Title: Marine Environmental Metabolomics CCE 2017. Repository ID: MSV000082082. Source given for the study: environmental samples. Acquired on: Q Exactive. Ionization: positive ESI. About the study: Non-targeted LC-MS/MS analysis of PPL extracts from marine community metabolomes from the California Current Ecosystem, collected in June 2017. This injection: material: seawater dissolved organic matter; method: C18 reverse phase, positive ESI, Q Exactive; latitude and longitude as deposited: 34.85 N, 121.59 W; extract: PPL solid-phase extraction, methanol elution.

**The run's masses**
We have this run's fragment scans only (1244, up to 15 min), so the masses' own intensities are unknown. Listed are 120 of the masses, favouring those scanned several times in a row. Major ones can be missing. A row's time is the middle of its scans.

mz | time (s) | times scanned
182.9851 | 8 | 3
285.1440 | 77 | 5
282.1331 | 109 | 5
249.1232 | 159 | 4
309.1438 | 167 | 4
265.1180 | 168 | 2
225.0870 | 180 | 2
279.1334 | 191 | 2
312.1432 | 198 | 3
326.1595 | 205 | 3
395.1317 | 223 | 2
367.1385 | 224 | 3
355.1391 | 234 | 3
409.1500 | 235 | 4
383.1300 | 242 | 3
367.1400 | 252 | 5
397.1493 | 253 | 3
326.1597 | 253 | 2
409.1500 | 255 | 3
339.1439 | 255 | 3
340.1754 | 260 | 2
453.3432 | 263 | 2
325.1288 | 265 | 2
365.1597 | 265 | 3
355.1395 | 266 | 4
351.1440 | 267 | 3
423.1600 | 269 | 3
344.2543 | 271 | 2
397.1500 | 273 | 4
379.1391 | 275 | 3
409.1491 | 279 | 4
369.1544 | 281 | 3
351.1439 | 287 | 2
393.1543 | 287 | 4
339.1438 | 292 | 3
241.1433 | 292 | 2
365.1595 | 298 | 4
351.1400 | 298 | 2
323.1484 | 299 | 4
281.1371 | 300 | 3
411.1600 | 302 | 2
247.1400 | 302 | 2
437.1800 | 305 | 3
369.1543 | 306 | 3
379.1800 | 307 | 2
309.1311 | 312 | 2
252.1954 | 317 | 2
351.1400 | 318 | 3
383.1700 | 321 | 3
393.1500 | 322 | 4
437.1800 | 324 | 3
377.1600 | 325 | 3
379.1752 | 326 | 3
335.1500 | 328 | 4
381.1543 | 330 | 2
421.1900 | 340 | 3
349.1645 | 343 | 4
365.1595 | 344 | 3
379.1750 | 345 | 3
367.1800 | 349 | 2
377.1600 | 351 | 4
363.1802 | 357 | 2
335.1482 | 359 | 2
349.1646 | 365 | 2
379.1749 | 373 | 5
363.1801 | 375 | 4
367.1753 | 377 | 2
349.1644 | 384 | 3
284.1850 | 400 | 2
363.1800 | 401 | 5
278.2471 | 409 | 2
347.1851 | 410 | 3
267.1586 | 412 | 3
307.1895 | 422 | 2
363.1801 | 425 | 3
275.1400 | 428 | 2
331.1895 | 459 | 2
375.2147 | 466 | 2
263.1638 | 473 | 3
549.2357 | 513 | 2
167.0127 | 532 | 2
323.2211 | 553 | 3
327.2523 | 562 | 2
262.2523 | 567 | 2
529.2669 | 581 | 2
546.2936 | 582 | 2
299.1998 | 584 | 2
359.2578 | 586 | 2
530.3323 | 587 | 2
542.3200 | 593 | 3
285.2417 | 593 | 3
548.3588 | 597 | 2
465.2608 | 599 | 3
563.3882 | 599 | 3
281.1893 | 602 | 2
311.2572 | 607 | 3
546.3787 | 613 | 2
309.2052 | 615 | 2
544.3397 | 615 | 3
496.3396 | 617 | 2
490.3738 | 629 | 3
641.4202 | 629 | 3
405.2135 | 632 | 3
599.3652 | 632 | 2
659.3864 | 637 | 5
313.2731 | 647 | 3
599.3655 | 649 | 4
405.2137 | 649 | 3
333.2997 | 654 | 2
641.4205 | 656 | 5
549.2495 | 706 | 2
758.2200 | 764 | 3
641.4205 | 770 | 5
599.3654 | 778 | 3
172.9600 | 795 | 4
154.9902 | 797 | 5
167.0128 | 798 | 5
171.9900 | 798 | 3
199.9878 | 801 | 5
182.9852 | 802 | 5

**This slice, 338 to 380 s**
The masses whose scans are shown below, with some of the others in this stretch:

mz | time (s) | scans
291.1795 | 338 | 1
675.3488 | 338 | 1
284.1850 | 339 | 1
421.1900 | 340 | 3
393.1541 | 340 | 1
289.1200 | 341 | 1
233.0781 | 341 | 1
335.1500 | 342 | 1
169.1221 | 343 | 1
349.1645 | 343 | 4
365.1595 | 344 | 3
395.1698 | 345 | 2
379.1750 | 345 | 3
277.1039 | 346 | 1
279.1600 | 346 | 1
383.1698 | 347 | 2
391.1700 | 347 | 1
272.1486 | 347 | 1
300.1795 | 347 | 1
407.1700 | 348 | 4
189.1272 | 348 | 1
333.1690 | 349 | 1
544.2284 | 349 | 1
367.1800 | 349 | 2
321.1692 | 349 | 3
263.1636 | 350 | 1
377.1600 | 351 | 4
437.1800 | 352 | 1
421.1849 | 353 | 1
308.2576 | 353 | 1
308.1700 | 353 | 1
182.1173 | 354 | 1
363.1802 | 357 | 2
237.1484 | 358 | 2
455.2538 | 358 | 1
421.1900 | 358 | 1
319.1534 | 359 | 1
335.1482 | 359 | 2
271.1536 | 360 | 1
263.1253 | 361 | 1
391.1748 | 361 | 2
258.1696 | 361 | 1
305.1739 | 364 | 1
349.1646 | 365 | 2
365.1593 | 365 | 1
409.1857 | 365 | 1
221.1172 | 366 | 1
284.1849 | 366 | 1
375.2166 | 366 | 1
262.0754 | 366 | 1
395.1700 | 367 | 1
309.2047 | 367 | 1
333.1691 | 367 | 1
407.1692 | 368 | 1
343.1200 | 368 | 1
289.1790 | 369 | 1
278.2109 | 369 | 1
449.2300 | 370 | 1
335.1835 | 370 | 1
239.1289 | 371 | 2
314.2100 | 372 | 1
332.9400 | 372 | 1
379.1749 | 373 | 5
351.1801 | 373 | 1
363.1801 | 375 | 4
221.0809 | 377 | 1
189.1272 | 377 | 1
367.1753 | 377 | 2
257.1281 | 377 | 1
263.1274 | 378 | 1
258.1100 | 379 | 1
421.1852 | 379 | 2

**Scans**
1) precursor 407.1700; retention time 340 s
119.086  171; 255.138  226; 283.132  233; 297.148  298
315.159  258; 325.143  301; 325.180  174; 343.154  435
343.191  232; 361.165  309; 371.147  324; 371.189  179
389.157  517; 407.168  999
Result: Ion C21H27O8+, likely [M+H]+ of C21H26O8; structure open. Confidence 0.84.
Fragment ions:
  119.086 = C9H11+
  255.138 = C17H19O2+
  283.132 = C18H19O3+
  297.148 = C19H21O3+
  315.159 = C19H23O4+ (loss of C2H4O4)
  325.143 = C20H21O4+
  343.154 = C20H23O5+ (loss of CH2O2 + H2O)
  361.165 = C20H25O6+ (loss of CH2O2)
  407.168 = C21H27O8+ precursor

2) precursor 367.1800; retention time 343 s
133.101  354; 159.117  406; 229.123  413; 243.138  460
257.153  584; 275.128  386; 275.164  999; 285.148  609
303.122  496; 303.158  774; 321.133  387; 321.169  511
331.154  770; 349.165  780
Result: Likely calcium adduct ion: CaC18H31O5+. Confidence 0.54.

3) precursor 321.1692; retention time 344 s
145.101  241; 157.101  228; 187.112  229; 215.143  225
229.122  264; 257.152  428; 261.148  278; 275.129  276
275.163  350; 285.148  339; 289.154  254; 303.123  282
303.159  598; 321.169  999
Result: Ion C18H25O5+, likely [M+H]+ of C18H24O5; structure open. Confidence 0.89.
Fragment ions:
  157.101 = C12H13+
  187.112 = C13H15O+
  215.143 = C15H19O+
  229.122 = C15H17O2+ (loss of C3H8O3)
  261.148 = C16H21O3+ (loss of C2H4O2)
  275.129 = C16H19O4+ (loss of C2H6O)
  275.163 = C17H23O3+ (loss of CH2O2)
  285.148 = C18H21O3+ (loss of 2 H2O)
  303.159 = C18H23O4+ (loss of H2O)
  321.169 = C18H25O5+ precursor

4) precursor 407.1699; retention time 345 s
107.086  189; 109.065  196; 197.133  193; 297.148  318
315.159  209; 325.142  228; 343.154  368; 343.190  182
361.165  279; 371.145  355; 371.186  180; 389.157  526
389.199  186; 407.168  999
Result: Ion C21H27O8+, likely [M+H]+ of C21H26O8; structure open. Confidence 0.84.
Fragment ions:
  107.086 = C8H11+
  109.065 = C7H9O+
  197.133 = C15H17+
  297.148 = C19H21O3+
  315.159 = C19H23O4+ (loss of C2H4O4)
  325.142 = C20H21O4+
  343.154 = C20H23O5+ (loss of CH2O2 + H2O)
  361.165 = C20H25O6+ (loss of CH2O2)
  407.168 = C21H27O8+ precursor

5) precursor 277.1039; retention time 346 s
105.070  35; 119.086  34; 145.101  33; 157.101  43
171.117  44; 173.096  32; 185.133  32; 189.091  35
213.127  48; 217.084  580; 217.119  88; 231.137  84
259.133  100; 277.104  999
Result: Tentative composition C13H18NaO5+. Confidence 0.61.
Fragment ions:
  105.070 = C8H9+
  119.086 = C9H11+
  157.101 = C12H13+
  173.096 = C12H13O+
  189.091 = C12H13O2+
  217.084 = C11H14NaO3+ (loss of C2H4O2)
  277.104 = C13H18NaO5+ precursor

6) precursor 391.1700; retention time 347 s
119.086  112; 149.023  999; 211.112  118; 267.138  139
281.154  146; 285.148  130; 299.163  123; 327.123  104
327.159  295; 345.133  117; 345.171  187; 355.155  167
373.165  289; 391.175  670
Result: Likely calcium adduct ion: CaC16H33NO5S+. Confidence 0.53.

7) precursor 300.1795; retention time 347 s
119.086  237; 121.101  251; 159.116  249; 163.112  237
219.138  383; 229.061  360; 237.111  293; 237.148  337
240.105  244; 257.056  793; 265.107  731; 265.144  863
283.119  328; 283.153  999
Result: Tentative composition C15H26NO5+. Confidence 0.59.
Fragment ions:
  119.086 = C9H11+
  121.101 = C9H13+
  159.116 = C12H15+
  163.112 = C11H15O+
  219.138 = C14H19O2+
  237.111 = C13H17O4+
  237.148 = C14H21O3+ (loss of CH5NO2)
  265.144 = C15H21O4+ (loss of H2O + NH3)
  283.153 = C15H23O5+ (loss of NH3)

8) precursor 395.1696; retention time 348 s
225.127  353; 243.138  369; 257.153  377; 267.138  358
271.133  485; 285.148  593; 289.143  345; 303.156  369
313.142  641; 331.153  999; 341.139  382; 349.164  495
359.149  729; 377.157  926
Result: Precursor loses 2 H2O to 359.149, CH2O2 to 349.164, 3 H2O to 341.139, CH2O2 + H2O to 331.153. No confident formula. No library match.

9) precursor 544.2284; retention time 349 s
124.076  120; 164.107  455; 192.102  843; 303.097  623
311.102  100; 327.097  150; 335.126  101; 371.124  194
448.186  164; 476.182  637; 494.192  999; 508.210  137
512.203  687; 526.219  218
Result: Ion C27H34N3O9+, likely [M+H]+ of C27H33N3O9; structure open. Confidence 0.82.
Fragment ions:
  124.076 = C7H10NO+
  164.107 = C10H14NO+
  192.102 = C11H14NO2+
  303.097 = C15H15N2O5+
  311.102 = C17H15N2O4+
  327.097 = C17H15N2O5+
  335.126 = C19H17N3O3+•
  371.124 = C19H19N2O6+
  448.186 = C25H26N3O5+
  476.182 = C26H26N3O6+
  494.192 = C26H28N3O7+
  508.210 = C27H30N3O7+ (loss of 2 H2O)
  512.203 = C26H30N3O8+ (loss of CH4O)
  526.219 = C27H32N3O8+ (loss of H2O)

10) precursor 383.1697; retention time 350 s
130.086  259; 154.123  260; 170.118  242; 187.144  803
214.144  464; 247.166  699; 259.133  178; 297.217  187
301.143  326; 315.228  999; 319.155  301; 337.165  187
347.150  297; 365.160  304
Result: Ion C19H27O8+, likely [M+H]+ of C19H26O8; structure open.

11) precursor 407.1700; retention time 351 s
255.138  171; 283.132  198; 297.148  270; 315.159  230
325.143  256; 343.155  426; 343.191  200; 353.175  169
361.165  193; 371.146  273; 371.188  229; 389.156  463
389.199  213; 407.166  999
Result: Precursor loses CH2O2 to 361.165, CH2O2 + H2O to 343.155. No confident formula. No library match.

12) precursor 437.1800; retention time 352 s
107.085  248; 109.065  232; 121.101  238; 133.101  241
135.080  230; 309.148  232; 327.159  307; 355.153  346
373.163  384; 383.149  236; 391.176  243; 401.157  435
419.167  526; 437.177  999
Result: Precursor loses CH2O2 to 391.176, 3 H2O to 383.149, CH2O2 + H2O to 373.163. Fragments with one fitting formula: 135.080 C9H11O+, 121.101 C9H13+, 109.065 C7H9O+, 107.085 C8H11+. No confident formula. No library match.

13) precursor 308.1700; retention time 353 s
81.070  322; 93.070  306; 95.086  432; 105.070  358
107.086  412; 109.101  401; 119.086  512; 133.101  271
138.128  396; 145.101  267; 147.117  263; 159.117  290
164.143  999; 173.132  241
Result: Candidate ion formulas, none certain: C13H26NO7+, score 0.76. If C13H26NO7+: fragment formulas: 164.143 C11H18N+, 159.117 C12H15+, 147.117 C11H15+, 119.086 C9H11+, 109.101 C8H13+, 107.086 C8H11+, 105.070 C8H9+, 95.086 C7H11+, 93.070 C7H9+, 81.070 C6H9+. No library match.

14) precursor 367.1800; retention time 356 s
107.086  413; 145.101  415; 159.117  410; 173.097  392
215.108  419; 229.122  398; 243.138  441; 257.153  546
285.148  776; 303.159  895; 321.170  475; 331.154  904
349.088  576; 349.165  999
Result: Likely calcium adduct ion: CaC18H31O5+. Confidence 0.54.

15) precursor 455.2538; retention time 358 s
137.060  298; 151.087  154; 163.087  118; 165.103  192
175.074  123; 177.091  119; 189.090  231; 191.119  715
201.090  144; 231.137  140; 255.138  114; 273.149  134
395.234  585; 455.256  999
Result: Precursor loses C2H4O2 to 395.234. Candidate ion formulas, none certain: C26H35N2O5+, score 0.66. If C26H35N2O5+: peaks explained: 395.234 C24H31N2O3+, 273.149 C17H21O3+, 255.138 C17H19O2+, 231.137 C15H19O2+, 201.090 C13H13O2+, 191.119 C11H15N2O+, 189.090 C12H13O2+, 177.091 C11H13O2+, 165.103 C9H13N2O+, 163.087 C9H11N2O+, 151.087 C8H11N2O+, 137.060 C8H9O2+. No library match.

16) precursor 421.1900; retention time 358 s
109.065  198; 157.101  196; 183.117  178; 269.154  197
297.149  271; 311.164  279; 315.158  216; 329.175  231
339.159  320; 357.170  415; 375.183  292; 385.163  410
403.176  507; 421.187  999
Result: Fragments with one fitting formula: 157.101 C12H13+, 109.065 C7H9O+. No confident formula. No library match.

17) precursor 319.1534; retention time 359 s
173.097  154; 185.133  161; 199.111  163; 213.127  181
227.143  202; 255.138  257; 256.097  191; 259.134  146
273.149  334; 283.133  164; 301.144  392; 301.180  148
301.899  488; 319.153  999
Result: The ion is C18H23O5+. Confidence 1.00.
Fragment ions:
  173.097 = C12H13O+
  185.133 = C14H17+
  199.111 = C14H15O+
  213.127 = C15H17O+
  227.143 = C16H19O+ (loss of C2H4O4)
  255.138 = C17H19O2+ (loss of CH2O2 + H2O)
  259.134 = C16H19O3+ (loss of C2H4O2)
  273.149 = C17H21O3+ (loss of CH2O2)
  283.133 = C18H19O3+ (loss of 2 H2O)
  301.144 = C18H21O4+ (loss of H2O)
  319.153 = C18H23O5+ precursor

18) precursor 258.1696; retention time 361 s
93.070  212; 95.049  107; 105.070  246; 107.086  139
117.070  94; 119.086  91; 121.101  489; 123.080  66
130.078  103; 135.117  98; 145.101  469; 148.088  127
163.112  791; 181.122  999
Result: Ion C13H24NO4+, likely [M+NH4]+ of C13H20O4; structure open. Confidence 0.99.
Fragment ions:
  93.070 = C7H9+
  95.049 = C6H7O+
  105.070 = C8H9+
  107.086 = C8H11+
  117.070 = C9H9+
  119.086 = C9H11+
  121.101 = C9H13+
  123.080 = C8H11O+
  130.078 = C10H10+•
  135.117 = C10H15+
  148.088 = C10H12O+•
  163.112 = C11H15O+
  181.122 = C11H17O2+ (loss of C2H7NO2)

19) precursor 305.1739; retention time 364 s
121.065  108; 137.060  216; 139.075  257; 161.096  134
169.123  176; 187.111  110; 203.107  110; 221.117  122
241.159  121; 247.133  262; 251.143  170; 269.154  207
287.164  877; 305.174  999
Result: Tentative composition C18H25O4+. A better scan would help confirm this. Confidence 0.76.
Fragment ions:
  121.065 = C8H9O+
  137.060 = C8H9O2+
  139.075 = C8H11O2+
  161.096 = C11H13O+
  169.123 = C10H17O2+
  187.111 = C13H15O+
  203.107 = C13H15O2+
  221.117 = C13H17O3+ (loss of C5H8O)
  241.159 = C17H21O+ (loss of CH2O2 + H2O)
  247.133 = C15H19O3+ (loss of C3H6O)
  251.143 = C18H19O+ (loss of 3 H2O)
  269.154 = C18H21O2+ (loss of 2 H2O)
  287.164 = C18H23O3+ (loss of H2O)
  305.174 = C18H25O4+ precursor

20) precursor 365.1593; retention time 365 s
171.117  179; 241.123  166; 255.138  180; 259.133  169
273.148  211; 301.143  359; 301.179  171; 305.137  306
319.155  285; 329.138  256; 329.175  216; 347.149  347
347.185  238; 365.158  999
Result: Ion C19H25O7+, likely [M+H]+ of C19H24O7; structure open. Confidence 0.87.
Fragment ions:
  171.117 = C13H15+
  241.123 = C16H17O2+
  255.138 = C17H19O2+
  259.133 = C16H19O3+
  273.148 = C17H21O3+ (loss of C2H4O4)
  301.143 = C18H21O4+ (loss of CH2O2 + H2O)
  319.155 = C18H23O5+ (loss of CH2O2)
  329.138 = C19H21O5+ (loss of 2 H2O)
  347.149 = C19H23O6+ (loss of H2O)
  365.158 = C19H25O7+ precursor

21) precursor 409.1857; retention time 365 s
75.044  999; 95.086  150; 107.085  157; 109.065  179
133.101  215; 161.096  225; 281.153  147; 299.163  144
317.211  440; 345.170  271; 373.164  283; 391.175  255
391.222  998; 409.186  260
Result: Ion C21H29O8+, likely [M+H]+ of C21H28O8; structure open. Confidence 0.82.
Fragment ions:
  75.044 = C3H7O2+
  95.086 = C7H11+
  107.085 = C8H11+
  109.065 = C7H9O+
  161.096 = C11H13O+
  281.153 = C19H21O2+
  299.163 = C19H23O3+
  345.170 = C20H25O5+ (loss of CH2O2 + H2O)
  373.164 = C21H25O6+ (loss of 2 H2O)
  391.175 = C21H27O7+ (loss of H2O)
  409.186 = C21H29O8+ precursor

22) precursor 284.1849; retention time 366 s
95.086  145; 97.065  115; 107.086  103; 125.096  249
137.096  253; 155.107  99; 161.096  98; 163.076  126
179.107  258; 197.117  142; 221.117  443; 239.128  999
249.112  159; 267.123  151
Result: Precursor loses C2H7N to 239.128. Candidate ion formulas, none certain: C15H26NO4+, score 0.61. If C15H26NO4+: fragment formulas: 239.128 C13H19O4+, 221.117 C13H17O3+, 197.117 C11H17O3+, 179.107 C11H15O2+, 155.107 C9H15O2+, 137.096 C9H13O+, 125.096 C8H13O+, 107.086 C8H11+, 97.065 C6H9O+, 95.086 C7H11+. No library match.

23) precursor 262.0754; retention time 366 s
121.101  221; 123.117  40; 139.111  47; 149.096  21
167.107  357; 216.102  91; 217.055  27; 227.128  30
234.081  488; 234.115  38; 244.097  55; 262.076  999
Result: Likely metal adduct ion. Confidence 0.50.

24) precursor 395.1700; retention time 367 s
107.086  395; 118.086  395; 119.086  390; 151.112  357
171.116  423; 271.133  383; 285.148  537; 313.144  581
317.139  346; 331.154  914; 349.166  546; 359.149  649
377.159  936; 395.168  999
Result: Ion C20H27O8+, likely [M+H]+ of C20H26O8; structure open. Confidence 0.86.
Fragment ions:
  107.086 = C8H11+
  119.086 = C9H11+
  151.112 = C10H15O+
  171.116 = C13H15+
  271.133 = C17H19O3+
  285.148 = C18H21O3+
  313.144 = C19H21O4+
  317.139 = C18H21O5+ (loss of C2H6O3)
  331.154 = C19H23O5+ (loss of CH2O2 + H2O)
  349.166 = C19H25O6+ (loss of CH2O2)
  359.149 = C20H23O6+ (loss of 2 H2O)
  377.159 = C20H25O7+ (loss of H2O)
  395.168 = C20H27O8+ precursor

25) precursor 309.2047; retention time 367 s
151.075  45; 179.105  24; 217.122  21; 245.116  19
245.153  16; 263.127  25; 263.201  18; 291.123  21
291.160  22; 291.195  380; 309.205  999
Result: The ion is C18H29O4+. Confidence 0.98.
Fragment ions:
  151.075 = C9H11O2+
  245.153 = C16H21O2+
  263.201 = C17H27O2+ (loss of CH2O2)
  291.195 = C18H27O3+ (loss of H2O)
  309.205 = C18H29O4+ precursor

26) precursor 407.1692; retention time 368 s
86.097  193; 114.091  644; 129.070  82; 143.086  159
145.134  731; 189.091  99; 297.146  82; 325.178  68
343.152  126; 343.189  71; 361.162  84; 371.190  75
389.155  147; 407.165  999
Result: Likely metal adduct ion. Confidence 0.52.

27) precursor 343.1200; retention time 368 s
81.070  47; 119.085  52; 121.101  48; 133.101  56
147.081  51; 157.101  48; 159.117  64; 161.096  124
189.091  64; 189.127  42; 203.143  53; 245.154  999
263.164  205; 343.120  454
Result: Ion C16H23O6S+, likely [M+H]+ of C16H22O6S; structure open. Confidence 0.71.
Fragment ions:
  81.070 = C6H9+
  119.085 = C9H11+
  121.101 = C9H13+
  147.081 = C10H11O+
  157.101 = C12H13+
  159.117 = C12H15+
  161.096 = C11H13O+
  189.091 = C12H13O2+
  189.127 = C13H17O+
  203.143 = C14H19O+
  245.154 = C16H21O2+ (loss of H2O4S)
  263.164 = C16H23O3+ (loss of SO3)
  343.120 = C16H23O6S+ precursor

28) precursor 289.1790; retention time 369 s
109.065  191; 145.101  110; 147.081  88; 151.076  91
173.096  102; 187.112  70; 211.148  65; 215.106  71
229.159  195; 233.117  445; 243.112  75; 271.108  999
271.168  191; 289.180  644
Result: Tentative composition C18H25O3+. Confidence 0.82.
Fragment ions:
  109.065 = C7H9O+
  147.081 = C10H11O+
  151.076 = C9H11O2+
  173.096 = C12H13O+
  187.112 = C13H15O+
  211.148 = C16H19+ (loss of C2H6O3)
  229.159 = C16H21O+ (loss of C2H4O2)
  233.117 = C14H17O3+ (loss of C4H8)
  271.168 = C18H23O2+ (loss of H2O)
  289.180 = C18H25O3+ precursor

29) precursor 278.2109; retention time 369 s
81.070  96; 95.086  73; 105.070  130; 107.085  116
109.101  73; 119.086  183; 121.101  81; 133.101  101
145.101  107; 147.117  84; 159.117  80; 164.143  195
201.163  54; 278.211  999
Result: The ion is C17H28NO2+. Confidence 0.94.
Fragment ions:
  81.070 = C6H9+
  95.086 = C7H11+
  105.070 = C8H9+
  107.085 = C8H11+
  109.101 = C8H13+
  119.086 = C9H11+
  121.101 = C9H13+
  147.117 = C11H15+
  159.117 = C12H15+
  164.143 = C11H18N+
  201.163 = C15H21+ (loss of C2H7NO2)
  278.211 = C17H28NO2+ precursor

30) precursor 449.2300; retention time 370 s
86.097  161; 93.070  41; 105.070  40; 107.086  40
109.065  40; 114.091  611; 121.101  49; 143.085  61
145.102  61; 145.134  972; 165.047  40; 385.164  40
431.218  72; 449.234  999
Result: Fragments with one fitting formula: 145.134 C7H17N2O+, 143.085 C11H11+, 121.101 C9H13+, 114.091 C6H12NO+, 86.097 C5H12N+. Often a marker: 86.097 (leucine or isoleucine immonium); isomers are possible. Candidate ion formulas, none certain: C24H29N6O3+, score 0.15. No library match.

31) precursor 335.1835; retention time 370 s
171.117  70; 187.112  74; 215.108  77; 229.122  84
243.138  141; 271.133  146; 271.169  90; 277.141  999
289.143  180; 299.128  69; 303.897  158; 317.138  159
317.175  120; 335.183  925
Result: Fragments with one fitting formula: 171.117 C13H15+. No confident formula. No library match.

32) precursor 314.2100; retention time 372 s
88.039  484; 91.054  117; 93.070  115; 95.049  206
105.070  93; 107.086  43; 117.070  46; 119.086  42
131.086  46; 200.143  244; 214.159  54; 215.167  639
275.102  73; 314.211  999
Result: Tentative composition C20H28NO2+. Confidence 0.74.
Fragment ions:
  88.039 = C3H6NO2+
  91.054 = C7H7+
  93.070 = C7H9+
  95.049 = C6H7O+
  105.070 = C8H9+
  107.086 = C8H11+
  117.070 = C9H9+
  119.086 = C9H11+
  131.086 = C10H11+
  200.143 = C14H18N+
  214.159 = C15H20N+
  215.167 = C15H21N+•
  314.211 = C20H28NO2+ precursor

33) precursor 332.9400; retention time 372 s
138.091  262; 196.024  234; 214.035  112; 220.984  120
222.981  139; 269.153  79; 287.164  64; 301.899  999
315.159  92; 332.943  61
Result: Precursor loses CH5N to 301.899. No confident formula. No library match.

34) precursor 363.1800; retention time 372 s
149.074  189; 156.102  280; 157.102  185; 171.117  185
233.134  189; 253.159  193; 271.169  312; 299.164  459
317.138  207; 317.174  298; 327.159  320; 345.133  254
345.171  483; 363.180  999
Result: Ion C20H27O6+, likely [M+H]+ of C20H26O6; structure open. Confidence 0.90.
Fragment ions:
  157.102 = C12H13+
  171.117 = C13H15+
  253.159 = C18H21O+
  271.169 = C18H23O2+ (loss of C2H4O4)
  299.164 = C19H23O3+ (loss of CH2O2 + H2O)
  317.138 = C18H21O5+ (loss of C2H6O)
  317.174 = C19H25O4+ (loss of CH2O2)
  327.159 = C20H23O4+ (loss of 2 H2O)
  363.180 = C20H27O6+ precursor

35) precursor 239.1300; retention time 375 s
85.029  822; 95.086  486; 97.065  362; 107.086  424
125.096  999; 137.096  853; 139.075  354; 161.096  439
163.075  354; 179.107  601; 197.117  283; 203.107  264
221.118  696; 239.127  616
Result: Ion C13H19O4+, likely [M+H]+ of C13H18O4; structure open. Confidence 0.71.
Fragment ions:
  85.029 = C4H5O2+
  95.086 = C7H11+
  97.065 = C6H9O+
  107.086 = C8H11+
  125.096 = C8H13O+
  137.096 = C9H13O+
  139.075 = C8H11O2+
  161.096 = C11H13O+ (loss of C2H6O3)
  163.075 = C10H11O2+ (loss of C3H8O2)
  179.107 = C11H15O2+ (loss of C2H4O2)
  197.117 = C11H17O3+ (loss of C2H2O)
  203.107 = C13H15O2+ (loss of 2 H2O)
  221.118 = C13H17O3+ (loss of H2O)
  239.127 = C13H19O4+ precursor

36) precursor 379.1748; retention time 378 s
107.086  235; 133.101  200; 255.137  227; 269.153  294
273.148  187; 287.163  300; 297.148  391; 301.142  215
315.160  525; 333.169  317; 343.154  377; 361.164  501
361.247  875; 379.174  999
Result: Ion C20H27O7+, likely [M+H]+ of C20H26O7; structure open. Confidence 0.94.
Fragment ions:
  107.086 = C8H11+
  255.137 = C17H19O2+
  269.153 = C18H21O2+
  273.148 = C17H21O3+
  287.163 = C18H23O3+ (loss of C2H4O4)
  297.148 = C19H21O3+
  315.160 = C19H23O4+ (loss of CH2O2 + H2O)
  333.169 = C19H25O5+ (loss of CH2O2)
  343.154 = C20H23O5+ (loss of 2 H2O)
  361.164 = C20H25O6+ (loss of H2O)
  379.174 = C20H27O7+ precursor

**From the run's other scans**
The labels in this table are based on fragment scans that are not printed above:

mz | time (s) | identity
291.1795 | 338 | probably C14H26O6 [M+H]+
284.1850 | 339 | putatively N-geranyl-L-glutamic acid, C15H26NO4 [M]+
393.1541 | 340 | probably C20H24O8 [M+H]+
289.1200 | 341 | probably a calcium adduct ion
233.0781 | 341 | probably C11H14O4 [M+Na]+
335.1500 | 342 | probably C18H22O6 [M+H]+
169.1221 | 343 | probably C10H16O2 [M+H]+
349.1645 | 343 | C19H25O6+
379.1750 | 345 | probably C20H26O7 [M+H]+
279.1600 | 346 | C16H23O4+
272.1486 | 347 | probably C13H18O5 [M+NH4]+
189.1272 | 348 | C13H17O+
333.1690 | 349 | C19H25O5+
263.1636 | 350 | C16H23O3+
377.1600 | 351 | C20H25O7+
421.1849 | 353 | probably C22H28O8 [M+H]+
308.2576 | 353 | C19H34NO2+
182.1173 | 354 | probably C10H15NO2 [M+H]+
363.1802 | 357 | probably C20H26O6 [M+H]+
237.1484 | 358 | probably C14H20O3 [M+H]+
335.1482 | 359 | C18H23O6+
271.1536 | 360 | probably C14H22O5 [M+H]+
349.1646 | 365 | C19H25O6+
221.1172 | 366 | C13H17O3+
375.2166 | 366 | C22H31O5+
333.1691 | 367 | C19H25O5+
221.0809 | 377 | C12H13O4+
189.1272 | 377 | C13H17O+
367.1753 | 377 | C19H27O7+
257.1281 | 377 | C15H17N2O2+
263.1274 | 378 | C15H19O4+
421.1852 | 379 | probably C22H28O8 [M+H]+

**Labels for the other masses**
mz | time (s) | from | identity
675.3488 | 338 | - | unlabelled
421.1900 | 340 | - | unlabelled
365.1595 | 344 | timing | probably [M+H-H2O]+ of the molecule that gives 383.1698 (C19H26O8)
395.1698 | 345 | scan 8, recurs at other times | unlabelled (perhaps background, or a peak's tail)
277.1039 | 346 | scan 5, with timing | probably [M+Na]+ of the molecule that gives 272.1486 (C13H18O5)
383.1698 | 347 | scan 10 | probably C19H26O8 [M+H]+
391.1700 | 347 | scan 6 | probably a calcium adduct ion
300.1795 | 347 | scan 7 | tentatively C15H26NO5+
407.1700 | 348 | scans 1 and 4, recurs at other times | probably C21H26O8 [M+H]+ (perhaps background, or a peak's tail)
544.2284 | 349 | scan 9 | probably C27H33N3O9 [M+H]+
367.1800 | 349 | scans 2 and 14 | probably a calcium adduct ion
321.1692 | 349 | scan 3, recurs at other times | probably C18H24O5 [M+H]+ (perhaps background, or a peak's tail)
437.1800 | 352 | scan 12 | unlabelled
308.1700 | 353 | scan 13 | unlabelled
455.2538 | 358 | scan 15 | unlabelled
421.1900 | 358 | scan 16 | unlabelled
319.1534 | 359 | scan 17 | C18H23O5+
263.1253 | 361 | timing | probably [M+Na]+ of the molecule that gives 258.1696 (C13H20O4)
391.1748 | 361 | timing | probably [M+H-H2O]+ of the molecule that gives 409.1857 (C21H28O8)
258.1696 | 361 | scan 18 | probably C13H20O4 [M+NH4]+
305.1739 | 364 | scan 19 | tentatively C18H25O4+
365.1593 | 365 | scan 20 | probably C19H24O7 [M+H]+
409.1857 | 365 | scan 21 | probably C21H28O8 [M+H]+
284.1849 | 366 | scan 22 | unlabelled
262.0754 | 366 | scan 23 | probably a metal adduct ion
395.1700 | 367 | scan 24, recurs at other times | probably C20H26O8 [M+H]+ (perhaps background, or a peak's tail)
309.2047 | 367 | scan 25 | C18H29O4+
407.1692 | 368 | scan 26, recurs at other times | probably a metal adduct ion (perhaps background, or a peak's tail)
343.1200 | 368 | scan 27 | probably C16H22O6S [M+H]+
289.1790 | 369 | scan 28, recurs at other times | tentatively C18H25O3+ (perhaps background, or a peak's tail)
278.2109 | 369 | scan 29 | C17H28NO2+
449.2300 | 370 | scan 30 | unlabelled
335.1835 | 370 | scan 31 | unlabelled
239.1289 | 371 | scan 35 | probably C13H18O4 [M+H]+
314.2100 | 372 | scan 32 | tentatively C20H28NO2+
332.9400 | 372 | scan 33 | unlabelled
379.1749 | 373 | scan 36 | probably C20H26O7 [M+H]+
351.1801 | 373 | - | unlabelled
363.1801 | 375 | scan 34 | probably C20H26O6 [M+H]+
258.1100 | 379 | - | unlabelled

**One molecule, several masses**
- At 347 s, 2 masses probably come from one molecule, C19H26O8: 383.1698 [M+H]+ and 365.1595 [M+H-H2O]+.
- At 347 s, 2 masses probably come from one molecule, C13H18O5: 272.1486 [M+NH4]+ and 277.1039 [M+Na]+.
- At 361 s, 2 masses probably come from one molecule, C13H20O4: 258.1696 [M+NH4]+ and 263.1253 [M+Na]+.
- At 365 s, 2 masses probably come from one molecule, C21H28O8: 409.1857 [M+H]+ and 391.1748 [M+H-H2O]+.